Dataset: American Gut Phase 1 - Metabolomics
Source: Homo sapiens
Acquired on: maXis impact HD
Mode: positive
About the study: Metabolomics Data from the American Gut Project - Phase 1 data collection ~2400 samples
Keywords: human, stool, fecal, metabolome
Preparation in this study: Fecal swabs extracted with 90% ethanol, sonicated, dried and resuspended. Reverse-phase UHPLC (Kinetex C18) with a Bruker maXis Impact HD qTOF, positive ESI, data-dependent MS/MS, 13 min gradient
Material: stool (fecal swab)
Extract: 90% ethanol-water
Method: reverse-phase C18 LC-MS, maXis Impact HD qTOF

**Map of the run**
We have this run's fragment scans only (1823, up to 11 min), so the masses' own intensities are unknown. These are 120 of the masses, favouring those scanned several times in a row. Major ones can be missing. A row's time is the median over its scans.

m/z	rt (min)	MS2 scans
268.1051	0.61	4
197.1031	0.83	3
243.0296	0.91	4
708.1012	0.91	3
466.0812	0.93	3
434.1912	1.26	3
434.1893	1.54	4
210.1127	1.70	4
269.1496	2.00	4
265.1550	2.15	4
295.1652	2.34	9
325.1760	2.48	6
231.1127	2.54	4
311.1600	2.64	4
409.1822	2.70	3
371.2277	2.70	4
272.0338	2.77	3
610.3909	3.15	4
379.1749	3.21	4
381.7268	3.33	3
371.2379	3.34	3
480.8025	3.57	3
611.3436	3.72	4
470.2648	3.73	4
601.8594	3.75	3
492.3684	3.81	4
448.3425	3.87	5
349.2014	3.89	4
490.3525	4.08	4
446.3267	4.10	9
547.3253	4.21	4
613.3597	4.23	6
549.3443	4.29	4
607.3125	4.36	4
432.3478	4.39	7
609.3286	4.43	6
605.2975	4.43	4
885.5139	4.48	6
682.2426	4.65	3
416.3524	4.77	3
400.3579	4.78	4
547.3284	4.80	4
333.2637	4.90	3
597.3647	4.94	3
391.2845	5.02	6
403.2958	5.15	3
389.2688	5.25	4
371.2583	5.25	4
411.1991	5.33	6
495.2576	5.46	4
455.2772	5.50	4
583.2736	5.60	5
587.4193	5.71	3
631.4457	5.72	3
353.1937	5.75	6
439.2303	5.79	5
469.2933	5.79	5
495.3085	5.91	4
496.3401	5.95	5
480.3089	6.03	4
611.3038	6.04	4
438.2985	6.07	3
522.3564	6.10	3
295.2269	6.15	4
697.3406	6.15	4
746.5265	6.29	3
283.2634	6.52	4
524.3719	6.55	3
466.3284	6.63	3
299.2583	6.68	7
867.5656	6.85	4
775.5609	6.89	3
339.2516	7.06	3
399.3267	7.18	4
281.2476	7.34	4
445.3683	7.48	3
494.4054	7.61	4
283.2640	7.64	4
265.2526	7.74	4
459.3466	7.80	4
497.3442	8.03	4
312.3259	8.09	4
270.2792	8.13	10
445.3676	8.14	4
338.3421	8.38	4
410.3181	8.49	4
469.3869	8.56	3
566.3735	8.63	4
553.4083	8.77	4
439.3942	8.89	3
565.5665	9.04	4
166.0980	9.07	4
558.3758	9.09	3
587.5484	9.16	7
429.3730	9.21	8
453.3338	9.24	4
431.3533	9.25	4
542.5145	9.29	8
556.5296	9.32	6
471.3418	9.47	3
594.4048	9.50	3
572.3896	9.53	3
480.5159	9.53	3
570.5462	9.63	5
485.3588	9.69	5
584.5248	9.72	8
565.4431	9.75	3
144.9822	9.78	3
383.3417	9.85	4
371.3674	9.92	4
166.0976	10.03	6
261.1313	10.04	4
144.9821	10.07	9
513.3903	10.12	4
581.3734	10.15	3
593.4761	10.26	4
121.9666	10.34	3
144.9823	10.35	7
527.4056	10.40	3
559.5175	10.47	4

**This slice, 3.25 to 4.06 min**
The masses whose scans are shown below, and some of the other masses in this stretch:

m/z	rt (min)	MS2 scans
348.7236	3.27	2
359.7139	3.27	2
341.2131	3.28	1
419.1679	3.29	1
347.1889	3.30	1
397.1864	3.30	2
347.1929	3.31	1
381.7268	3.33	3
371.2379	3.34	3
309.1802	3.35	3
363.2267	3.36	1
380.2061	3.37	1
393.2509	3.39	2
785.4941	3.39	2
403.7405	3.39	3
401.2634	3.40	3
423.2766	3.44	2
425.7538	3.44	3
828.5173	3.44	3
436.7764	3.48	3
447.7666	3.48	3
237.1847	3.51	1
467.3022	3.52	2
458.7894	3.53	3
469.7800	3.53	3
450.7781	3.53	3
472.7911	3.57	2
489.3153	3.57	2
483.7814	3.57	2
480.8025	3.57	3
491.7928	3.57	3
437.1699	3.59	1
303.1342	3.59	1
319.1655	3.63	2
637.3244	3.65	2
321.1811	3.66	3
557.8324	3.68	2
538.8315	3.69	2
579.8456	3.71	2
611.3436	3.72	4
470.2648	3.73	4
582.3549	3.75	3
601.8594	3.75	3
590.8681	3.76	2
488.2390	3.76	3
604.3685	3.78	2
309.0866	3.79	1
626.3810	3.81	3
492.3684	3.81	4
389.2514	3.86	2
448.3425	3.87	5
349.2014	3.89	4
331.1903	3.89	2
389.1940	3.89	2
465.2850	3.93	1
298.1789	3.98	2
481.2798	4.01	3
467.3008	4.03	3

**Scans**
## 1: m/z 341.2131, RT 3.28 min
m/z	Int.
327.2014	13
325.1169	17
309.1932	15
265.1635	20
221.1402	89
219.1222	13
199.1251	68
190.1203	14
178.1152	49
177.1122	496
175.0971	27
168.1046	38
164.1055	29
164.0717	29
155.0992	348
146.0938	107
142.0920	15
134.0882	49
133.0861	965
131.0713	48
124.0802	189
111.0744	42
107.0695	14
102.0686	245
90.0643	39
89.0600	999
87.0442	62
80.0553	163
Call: By mass alone: 133.0861 C6H13O3+, 89.0600 C4H9O2+, 87.0442 C4H7O2+. No confident formula. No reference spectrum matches.

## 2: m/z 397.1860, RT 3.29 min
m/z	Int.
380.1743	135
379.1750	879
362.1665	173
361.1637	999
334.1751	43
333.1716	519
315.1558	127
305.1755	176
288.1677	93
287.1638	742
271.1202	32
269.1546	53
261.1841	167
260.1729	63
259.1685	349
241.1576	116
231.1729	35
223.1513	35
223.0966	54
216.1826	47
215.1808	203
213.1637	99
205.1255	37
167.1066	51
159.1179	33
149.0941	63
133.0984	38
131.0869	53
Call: Ion C20H29O8+, likely [M+H]+ of C20H28O8; structure open. Confidence 0.94.
Peaks: 167.1066: C10H15O2+; 213.1637: C16H21+ (C4H8O8 lost); 223.0966: C12H15O4+ (C8H14O4 lost); 259.1685: C17H23O2+ (C3H6O6 lost); 269.1546: C18H21O2+; 287.1638: C18H23O3+ (C2H6O5 lost); 305.1755: C18H25O4+ (C2H4O4 lost); 361.1637: C20H25O6+ (2 H2O lost); 379.1750: C20H27O7+ (H2O lost)

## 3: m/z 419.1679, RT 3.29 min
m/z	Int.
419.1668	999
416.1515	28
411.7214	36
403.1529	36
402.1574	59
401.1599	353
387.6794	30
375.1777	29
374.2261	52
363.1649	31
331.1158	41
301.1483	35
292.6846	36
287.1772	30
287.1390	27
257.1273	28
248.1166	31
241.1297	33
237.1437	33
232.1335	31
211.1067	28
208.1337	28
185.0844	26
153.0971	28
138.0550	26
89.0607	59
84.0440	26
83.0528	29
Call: Comes out with scan 2, and together they fit one molecule, C20H28O8, as [M+H]+ there and [M+Na]+ here. So this ion is probably C20H28NaO8+.

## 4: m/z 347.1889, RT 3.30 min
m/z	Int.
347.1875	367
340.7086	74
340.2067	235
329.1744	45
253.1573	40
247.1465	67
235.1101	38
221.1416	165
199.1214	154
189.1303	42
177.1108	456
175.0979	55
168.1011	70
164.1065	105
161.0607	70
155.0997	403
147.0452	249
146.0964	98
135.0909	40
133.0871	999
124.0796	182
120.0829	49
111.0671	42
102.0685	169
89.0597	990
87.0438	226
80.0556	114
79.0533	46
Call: By mass alone: 146.0964 C10H12N+, 89.0597 C4H9O2+, 87.0438 C4H7O2+. No confident formula. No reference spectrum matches.

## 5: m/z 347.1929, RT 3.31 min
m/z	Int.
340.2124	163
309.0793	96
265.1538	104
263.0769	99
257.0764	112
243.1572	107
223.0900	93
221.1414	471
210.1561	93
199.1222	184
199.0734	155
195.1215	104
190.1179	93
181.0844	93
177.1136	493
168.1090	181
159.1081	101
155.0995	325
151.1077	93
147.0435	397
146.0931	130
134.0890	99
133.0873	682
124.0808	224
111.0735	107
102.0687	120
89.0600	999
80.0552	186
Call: By mass alone: 151.1077 C5H15N2O3+, 89.0600 C4H9O2+. No confident formula. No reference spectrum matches.

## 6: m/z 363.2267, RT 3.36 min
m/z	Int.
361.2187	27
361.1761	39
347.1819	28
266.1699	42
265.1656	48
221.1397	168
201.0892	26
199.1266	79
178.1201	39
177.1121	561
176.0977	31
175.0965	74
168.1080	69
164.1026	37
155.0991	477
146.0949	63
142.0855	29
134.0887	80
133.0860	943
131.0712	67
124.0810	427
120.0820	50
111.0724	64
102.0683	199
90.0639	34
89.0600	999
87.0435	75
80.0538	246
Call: By mass alone: 133.0860 C6H13O3+, 89.0600 C4H9O2+. No confident formula. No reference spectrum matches.

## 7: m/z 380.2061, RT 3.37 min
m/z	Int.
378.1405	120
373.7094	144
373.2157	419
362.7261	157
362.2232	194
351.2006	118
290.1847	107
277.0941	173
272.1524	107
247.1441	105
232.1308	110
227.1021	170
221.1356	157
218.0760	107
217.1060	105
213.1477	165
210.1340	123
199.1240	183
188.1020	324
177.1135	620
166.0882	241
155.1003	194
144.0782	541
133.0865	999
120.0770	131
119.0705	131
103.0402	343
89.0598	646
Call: By mass alone: 133.0865 C6H13O3+, 119.0705 C5H11O3+, 89.0598 C4H9O2+. No confident formula. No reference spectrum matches.

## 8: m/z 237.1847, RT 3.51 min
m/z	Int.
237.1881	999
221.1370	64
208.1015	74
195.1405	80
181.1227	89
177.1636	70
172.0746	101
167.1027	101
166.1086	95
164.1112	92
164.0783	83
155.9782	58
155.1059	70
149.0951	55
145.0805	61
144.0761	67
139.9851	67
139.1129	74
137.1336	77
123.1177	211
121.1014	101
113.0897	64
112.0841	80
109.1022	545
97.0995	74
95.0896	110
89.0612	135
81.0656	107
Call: Neutral losses: C4H8 to 181.1227, C2H4O2 to 177.1636. By mass alone: 121.1014 C9H13+. No confident formula. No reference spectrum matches.

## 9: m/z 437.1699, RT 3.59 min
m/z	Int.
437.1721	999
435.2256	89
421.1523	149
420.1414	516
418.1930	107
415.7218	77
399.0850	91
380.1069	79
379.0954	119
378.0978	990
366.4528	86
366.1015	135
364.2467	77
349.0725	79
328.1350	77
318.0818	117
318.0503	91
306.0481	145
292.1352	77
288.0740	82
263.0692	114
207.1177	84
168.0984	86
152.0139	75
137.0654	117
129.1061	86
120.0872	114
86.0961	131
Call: Neutral losses: C3H9N to 378.0978. By mass alone: 86.0961 C5H12N+. No confident formula. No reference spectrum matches.

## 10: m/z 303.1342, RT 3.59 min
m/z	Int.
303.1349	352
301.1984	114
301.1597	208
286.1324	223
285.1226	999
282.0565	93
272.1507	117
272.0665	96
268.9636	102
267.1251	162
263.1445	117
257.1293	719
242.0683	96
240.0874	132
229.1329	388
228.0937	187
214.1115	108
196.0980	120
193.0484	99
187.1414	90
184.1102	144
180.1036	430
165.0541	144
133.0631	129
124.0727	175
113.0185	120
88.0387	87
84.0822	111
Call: Ion C16H19N2O4+, likely [M+H]+ of C16H18N2O4; structure open.

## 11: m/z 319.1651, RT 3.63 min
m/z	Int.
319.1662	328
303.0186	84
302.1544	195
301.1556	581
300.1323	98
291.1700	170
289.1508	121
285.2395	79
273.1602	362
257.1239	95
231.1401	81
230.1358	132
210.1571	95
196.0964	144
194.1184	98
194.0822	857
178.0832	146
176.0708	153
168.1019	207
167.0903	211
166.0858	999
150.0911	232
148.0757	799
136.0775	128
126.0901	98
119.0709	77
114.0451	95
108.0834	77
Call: Ion C17H23N2O4+, likely [M+H]+ of C17H22N2O4; structure open. Confidence 0.90.
Peaks: 119.0709: C5H11O3+; 148.0757: C9H10NO+ (C8H13NO3 lost); 150.0911: C9H12NO+ (C8H11NO3 lost); 166.0858: C9H12NO2+ (C8H11NO2 lost); 168.1019: C9H14NO2+ (C8H9NO2 lost); 176.0708: C10H10NO2+ (C7H13NO2 lost); 194.0822: C10H12NO3+ (C7H11NO lost); 194.1184: C11H16NO2+ (C6H7NO2 lost); 196.0964: C10H14NO3+ (C7H9NO lost); 273.1602: C16H21N2O2+ (CH2O2 lost); 291.1700: C16H23N2O3+ (CO lost); 301.1556: C17H21N2O3+ (H2O lost); 319.1662: C17H23N2O4+ precursor

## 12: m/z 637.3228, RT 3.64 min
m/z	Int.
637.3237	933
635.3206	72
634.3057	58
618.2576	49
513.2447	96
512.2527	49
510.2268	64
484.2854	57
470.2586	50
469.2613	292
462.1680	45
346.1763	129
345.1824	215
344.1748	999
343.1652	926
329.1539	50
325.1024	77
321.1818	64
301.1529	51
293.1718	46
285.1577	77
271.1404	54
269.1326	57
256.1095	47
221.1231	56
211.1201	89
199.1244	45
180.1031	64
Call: Ion C34H45N4O8+, likely [2M+H]+ of C17H22N2O4; structure open. This ion alone may not settle the call. Confidence 0.77.
Peaks: 269.1326: C21H17+; 271.1404: C11H19N4O4+; 293.1718: C12H25N2O6+; 321.1818: C17H25N2O4+; 329.1539: C23H21O2+; 343.1652: C19H23N2O4+; 344.1748: C22H22N3O+; 469.2613: C29H33N4O2+ (C5H12O6 lost); 470.2586: C33H32N3+; 484.2854: C32H38NO3+ (C2H7N3O5 lost); 510.2268: C32H32NO5+

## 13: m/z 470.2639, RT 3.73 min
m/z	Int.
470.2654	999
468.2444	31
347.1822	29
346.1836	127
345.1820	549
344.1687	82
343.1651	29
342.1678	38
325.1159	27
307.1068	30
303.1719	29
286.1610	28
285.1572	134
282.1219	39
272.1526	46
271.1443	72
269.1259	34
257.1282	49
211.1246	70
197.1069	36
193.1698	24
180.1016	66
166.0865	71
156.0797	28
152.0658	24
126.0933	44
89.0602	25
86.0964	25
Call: Tentative composition C26H36N3O5+. May be an in-source fragment. Confidence 0.70.
Peaks: 86.0964: C5H12N+; 152.0658: C3H10N3O4+; 166.0865: C9H12NO2+; 180.1016: C10H14NO2+; 193.1698: C12H21N2+; 197.1069: C13H13N2+; 257.1282: C15H17N2O2+; 271.1443: C16H19N2O2+ (C10H17NO3 lost); 285.1572: C14H23NO5+•; 343.1651: C19H23N2O4+ (C7H13NO lost); 345.1820: C19H25N2O4+ (C7H11NO lost); 470.2654: C26H36N3O5+ precursor

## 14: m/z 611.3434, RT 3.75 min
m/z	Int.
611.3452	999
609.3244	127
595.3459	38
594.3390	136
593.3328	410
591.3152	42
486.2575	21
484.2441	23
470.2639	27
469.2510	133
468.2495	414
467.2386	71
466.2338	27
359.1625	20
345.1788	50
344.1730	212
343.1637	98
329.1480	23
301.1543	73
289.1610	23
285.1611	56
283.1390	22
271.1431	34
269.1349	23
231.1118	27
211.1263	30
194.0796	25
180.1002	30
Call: Ion C33H47N4O7+, likely [M+H]+ of C33H46N4O7; structure open. Confidence 0.96. Class: Tetrapyrroles and derivatives.
Chance of each structure for C33H46N4O7 [M+H]+: CCC1C(C=C2NC(Cc3[nH]c(CC4NC(=O)C(C(C)O)=C4C)c(C)c3CCC(=O)O)=C(CCC(=O)O)C2C)NC(=O)C1C (0.06); CC=C1C(O)NC(Cc2[nH]c(C=c3[nH]c(=C(O)C4NC(=O)C(C)C4CC)c(C)c3CCC(=O)O)c(CCC(=O)O)c2C)C1C (0.06); none of these (0.88)
Peaks: 269.1349: C9H21N2O7+; 301.1543: C17H21N2O3+; 343.1637: C16H25NO7+•; 344.1730: C19H24N2O4+•; 466.2338: C26H32N3O5+ (C7H15NO2 lost); 468.2495: C26H34N3O5+ (C7H13NO2 lost); 470.2639: C26H36N3O5+ (C7H11NO2 lost); 484.2441: C26H34N3O6+ (C7H13NO lost); 593.3328: C33H45N4O6+ (H2O lost); 611.3452: C33H47N4O7+ precursor

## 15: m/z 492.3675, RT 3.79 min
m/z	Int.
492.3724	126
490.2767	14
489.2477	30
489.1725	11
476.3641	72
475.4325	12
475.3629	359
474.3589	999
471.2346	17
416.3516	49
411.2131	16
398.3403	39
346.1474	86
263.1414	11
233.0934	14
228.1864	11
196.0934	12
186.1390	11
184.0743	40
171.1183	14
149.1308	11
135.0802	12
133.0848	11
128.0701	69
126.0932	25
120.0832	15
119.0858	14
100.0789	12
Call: Tentative composition C29H50NO5+. This scan alone may not settle the call. Confidence 0.77.
Peaks: 128.0701: C6H10NO2+; 416.3516: C27H46NO2+ (C2H4O3 lost); 474.3589: C29H48NO4+ (H2O lost); 492.3724: C29H50NO5+ precursor

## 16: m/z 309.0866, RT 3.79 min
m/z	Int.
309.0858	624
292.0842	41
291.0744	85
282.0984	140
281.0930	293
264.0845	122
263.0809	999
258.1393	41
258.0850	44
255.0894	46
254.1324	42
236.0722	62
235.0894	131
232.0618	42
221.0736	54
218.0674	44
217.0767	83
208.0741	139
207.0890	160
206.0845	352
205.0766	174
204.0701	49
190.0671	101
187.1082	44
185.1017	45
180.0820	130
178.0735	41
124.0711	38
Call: Likely Flazin, O=C(O)c1cc2c([nH]c3ccccc32)c(-c2ccc(CO)o2)n1 (C17H12N2O4, [M+H]+). Confidence 0.78. Class: Harmala alkaloids.
Chance of each structure for C17H12N2O4 [M+H]+: Flazin, O=C(O)c1cc2c([nH]c3ccccc32)c(-c2ccc(CO)o2)n1 (0.78); none of these (0.22)
Peaks: 205.0766: C14H9N2+ (C3H4O4 lost); 206.0845: C14H10N2+•; 217.0767: C15H9N2+ (C2H4O4 lost); 263.0809: C16H11N2O2+ (CH2O2 lost); 281.0930: C16H13N2O3+ (CO lost); 309.0858: C17H13N2O4+ precursor

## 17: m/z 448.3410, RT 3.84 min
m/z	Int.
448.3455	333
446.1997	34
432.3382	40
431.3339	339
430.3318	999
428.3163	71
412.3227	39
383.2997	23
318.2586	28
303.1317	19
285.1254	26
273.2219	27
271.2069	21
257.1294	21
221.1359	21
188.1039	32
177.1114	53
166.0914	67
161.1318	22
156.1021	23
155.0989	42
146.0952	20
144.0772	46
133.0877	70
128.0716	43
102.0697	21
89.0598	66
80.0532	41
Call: The ion is C27H46NO4+. Confidence 0.91.
Peaks: 128.0716: C6H10NO2+; 430.3318: C27H44NO3+ (H2O lost); 448.3455: C27H46NO4+ precursor

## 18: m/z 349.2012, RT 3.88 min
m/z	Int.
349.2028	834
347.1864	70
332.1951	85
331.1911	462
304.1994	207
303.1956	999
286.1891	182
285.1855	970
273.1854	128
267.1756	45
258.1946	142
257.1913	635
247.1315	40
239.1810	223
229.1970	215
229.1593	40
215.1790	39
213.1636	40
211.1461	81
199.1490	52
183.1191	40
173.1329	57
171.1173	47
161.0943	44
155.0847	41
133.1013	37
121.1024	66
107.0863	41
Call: Ion C20H29O5+, likely [M+H]+ of C20H28O5; structure open. Confidence 0.95.
Chance of each structure for C20H28O5 [M+H]+: Gibberellin A53, C=C1CC23CC1(O)CCC2C1(C)CCCC(C)(C(=O)O)C1C3C(=O)O (0.09); C=C1CC23CC1CCC2C1(CO)CCCC(C)(C(=O)O)C1C3C(=O)O (0.07); C=C1CC2(C=O)CC1CCC2C1(C)CCCC(C)(C(=O)O)C1C(=O)O (0.03); none of these (0.81)
Peaks: 107.0863: C8H11+; 155.0847: C12H11+ (C8H18O5 lost); 171.1173: C13H15+ (C7H14O5 lost); 173.1329: C13H17+ (C7H12O5 lost); 199.1490: C15H19+ (C5H10O5 lost); 267.1756: C19H23O+; 273.1854: C18H25O2+ (C2H4O3 lost); 285.1855: C19H25O2+ (CH2O2 + H2O lost); 303.1956: C19H27O3+ (CH2O2 lost); 331.1911: C20H27O4+ (H2O lost); 349.2028: C20H29O5+ precursor

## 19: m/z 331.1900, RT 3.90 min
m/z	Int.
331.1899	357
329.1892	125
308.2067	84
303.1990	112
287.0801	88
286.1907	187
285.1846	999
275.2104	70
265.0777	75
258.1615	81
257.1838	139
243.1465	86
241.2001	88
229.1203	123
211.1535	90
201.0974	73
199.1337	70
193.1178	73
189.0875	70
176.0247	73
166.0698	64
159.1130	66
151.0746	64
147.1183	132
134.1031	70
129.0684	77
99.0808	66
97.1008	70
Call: Comes out with scan 18, and the two masses fit one molecule, C20H28O5, as [M+H]+ there and [M+H-H2O]+ here. That would make the ion C20H27O4+.
Peaks: 97.1008: C7H13+; 99.0808: C6H11O+; 151.0746: C9H11O2+ (C11H16O2 lost); 199.1337: C11H19O3+ (C9H8O lost); 285.1846: C19H25O2+ (CH2O2 lost); 331.1899: C20H27O4+ precursor

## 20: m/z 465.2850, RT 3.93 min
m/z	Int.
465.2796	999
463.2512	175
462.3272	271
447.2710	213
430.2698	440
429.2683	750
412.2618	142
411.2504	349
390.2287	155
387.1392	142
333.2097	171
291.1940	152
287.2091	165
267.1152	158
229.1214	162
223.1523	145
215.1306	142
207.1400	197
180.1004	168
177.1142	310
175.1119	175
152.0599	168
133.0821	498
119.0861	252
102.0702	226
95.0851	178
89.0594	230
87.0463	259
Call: By mass alone: 119.0861 C9H11+, 95.0851 C7H11+, 89.0594 C4H9O2+. No confident formula. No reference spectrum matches.

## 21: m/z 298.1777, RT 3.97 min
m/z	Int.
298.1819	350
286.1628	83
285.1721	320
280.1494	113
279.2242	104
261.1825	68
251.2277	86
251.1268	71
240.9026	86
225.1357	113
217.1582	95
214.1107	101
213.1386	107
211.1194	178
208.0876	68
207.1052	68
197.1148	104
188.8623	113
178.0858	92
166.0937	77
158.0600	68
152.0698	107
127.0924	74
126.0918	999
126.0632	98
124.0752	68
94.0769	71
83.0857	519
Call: Tentative composition C17H25NNaO2+. Confidence 0.68.
Peaks: 83.0857: C6H11+; 124.0752: C7H10NO+ (C10H15NaO lost); 126.0918: C7H12NO+ (C10H13NaO lost); 152.0698: C8H10NO2+ (C9H15Na lost); 158.0600: C10H8NO+; 178.0858: C10H12NO2+ (C7H13Na lost); 217.1582: C15H21O+ (C2H4NNaO lost)

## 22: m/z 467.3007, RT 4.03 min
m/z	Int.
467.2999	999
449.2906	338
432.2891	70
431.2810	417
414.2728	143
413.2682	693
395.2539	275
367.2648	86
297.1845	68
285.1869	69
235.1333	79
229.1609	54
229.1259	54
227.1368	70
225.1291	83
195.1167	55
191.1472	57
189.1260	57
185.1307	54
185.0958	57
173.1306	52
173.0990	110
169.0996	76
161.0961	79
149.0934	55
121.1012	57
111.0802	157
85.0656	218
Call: Ion C26H43O7+, likely [M+H]+ of C26H42O7; structure open. Confidence 0.71.
Peaks: 85.0656: C5H9O+; 111.0802: C7H11O+; 121.1012: C9H13+; 161.0961: C11H13O+; 185.0958: C13H13O+; 195.1167: C15H15+; 235.1333: C14H19O3+; 367.2648: C25H35O2+; 413.2682: C26H37O4+ (3 H2O lost); 431.2810: C26H39O5+ (2 H2O lost); 449.2906: C26H41O6+ (H2O lost); 467.2999: C26H43O7+ precursor

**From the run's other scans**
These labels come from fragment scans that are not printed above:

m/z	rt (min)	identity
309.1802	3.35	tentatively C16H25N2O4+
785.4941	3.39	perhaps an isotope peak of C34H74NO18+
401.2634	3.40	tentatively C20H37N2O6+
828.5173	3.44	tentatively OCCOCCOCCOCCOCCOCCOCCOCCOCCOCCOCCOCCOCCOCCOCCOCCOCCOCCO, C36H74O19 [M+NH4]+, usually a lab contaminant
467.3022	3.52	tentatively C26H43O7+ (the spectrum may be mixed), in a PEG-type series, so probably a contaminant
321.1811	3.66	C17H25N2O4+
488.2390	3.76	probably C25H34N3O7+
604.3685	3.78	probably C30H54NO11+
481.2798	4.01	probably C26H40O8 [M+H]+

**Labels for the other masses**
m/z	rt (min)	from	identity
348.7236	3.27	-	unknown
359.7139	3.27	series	likely an ethoxylated polymer, in a series with steps of C2H4O
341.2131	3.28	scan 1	unknown
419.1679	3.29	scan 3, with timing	probably [M+Na]+ of the molecule that gives 397.1864 (C20H28O8)
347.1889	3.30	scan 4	unknown
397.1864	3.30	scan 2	probably C20H28O8 [M+H]+
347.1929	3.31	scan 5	unknown
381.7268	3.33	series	likely an ethoxylated polymer, in a series with steps of C2H4O
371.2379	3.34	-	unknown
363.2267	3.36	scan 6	unknown
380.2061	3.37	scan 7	unknown
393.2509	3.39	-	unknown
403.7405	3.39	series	likely an ethoxylated polymer, in a series with steps of C2H4O
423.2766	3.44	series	likely an ethoxylated polymer, in a series with steps of C2H4O
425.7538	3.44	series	likely an ethoxylated polymer, in a series with steps of C2H4O
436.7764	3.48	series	likely an ethoxylated polymer, in a series with steps of C2H4O
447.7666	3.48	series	likely an ethoxylated polymer, in a series with steps of C2H4O
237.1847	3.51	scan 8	unknown
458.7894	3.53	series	likely an ethoxylated polymer, in a series with steps of C2H4O
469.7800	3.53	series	likely an ethoxylated polymer, in a series with steps of C2H4O
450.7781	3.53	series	likely an ethoxylated polymer, in a series with steps of C2H4O
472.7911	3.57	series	likely an ethoxylated polymer, in a series with steps of C2H4O
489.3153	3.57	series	likely an ethoxylated polymer, in a series with steps of C2H4O
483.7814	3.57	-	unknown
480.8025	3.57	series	likely an ethoxylated polymer, in a series with steps of C2H4O
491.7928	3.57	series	likely an ethoxylated polymer, in a series with steps of C2H4O
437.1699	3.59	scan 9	unknown
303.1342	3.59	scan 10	probably C16H18N2O4 [M+H]+
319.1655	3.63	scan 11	probably C17H22N2O4 [M+H]+
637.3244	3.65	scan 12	probably C17H22N2O4 [2M+H]+
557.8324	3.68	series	likely an ethoxylated polymer, in a series with steps of C2H4O
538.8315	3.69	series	likely an ethoxylated polymer, in a series with steps of C2H4O
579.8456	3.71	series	likely an ethoxylated polymer, in a series with steps of C2H4O
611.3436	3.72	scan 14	probably C33H46N4O7 [M+H]+
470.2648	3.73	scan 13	tentatively C26H36N3O5+
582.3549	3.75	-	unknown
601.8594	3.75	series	likely an ethoxylated polymer, in a series with steps of C2H4O
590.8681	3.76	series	likely an ethoxylated polymer, in a series with steps of C2H4O
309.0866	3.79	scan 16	likely Flazin, C17H12N2O4 [M+H]+
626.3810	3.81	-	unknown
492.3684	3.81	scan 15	tentatively C29H50NO5+
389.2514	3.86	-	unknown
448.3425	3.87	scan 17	C27H46NO4+
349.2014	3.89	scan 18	probably C20H28O5 [M+H]+
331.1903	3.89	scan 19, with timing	probably [M+H-H2O]+ of the molecule that gives 349.2014 (C20H28O5)
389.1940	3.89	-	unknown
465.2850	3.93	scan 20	unknown
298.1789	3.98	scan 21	tentatively C17H25NNaO2+
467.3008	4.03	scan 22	probably C26H42O7 [M+H]+

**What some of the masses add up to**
- At 3.30 min, 2 masses probably come from one molecule, C20H28O8: 397.1864 [M+H]+ and 419.1679 [M+Na]+.
- At 3.89 min, 2 masses probably come from one molecule, C20H28O5: 349.2014 [M+H]+ and 331.1903 [M+H-H2O]+.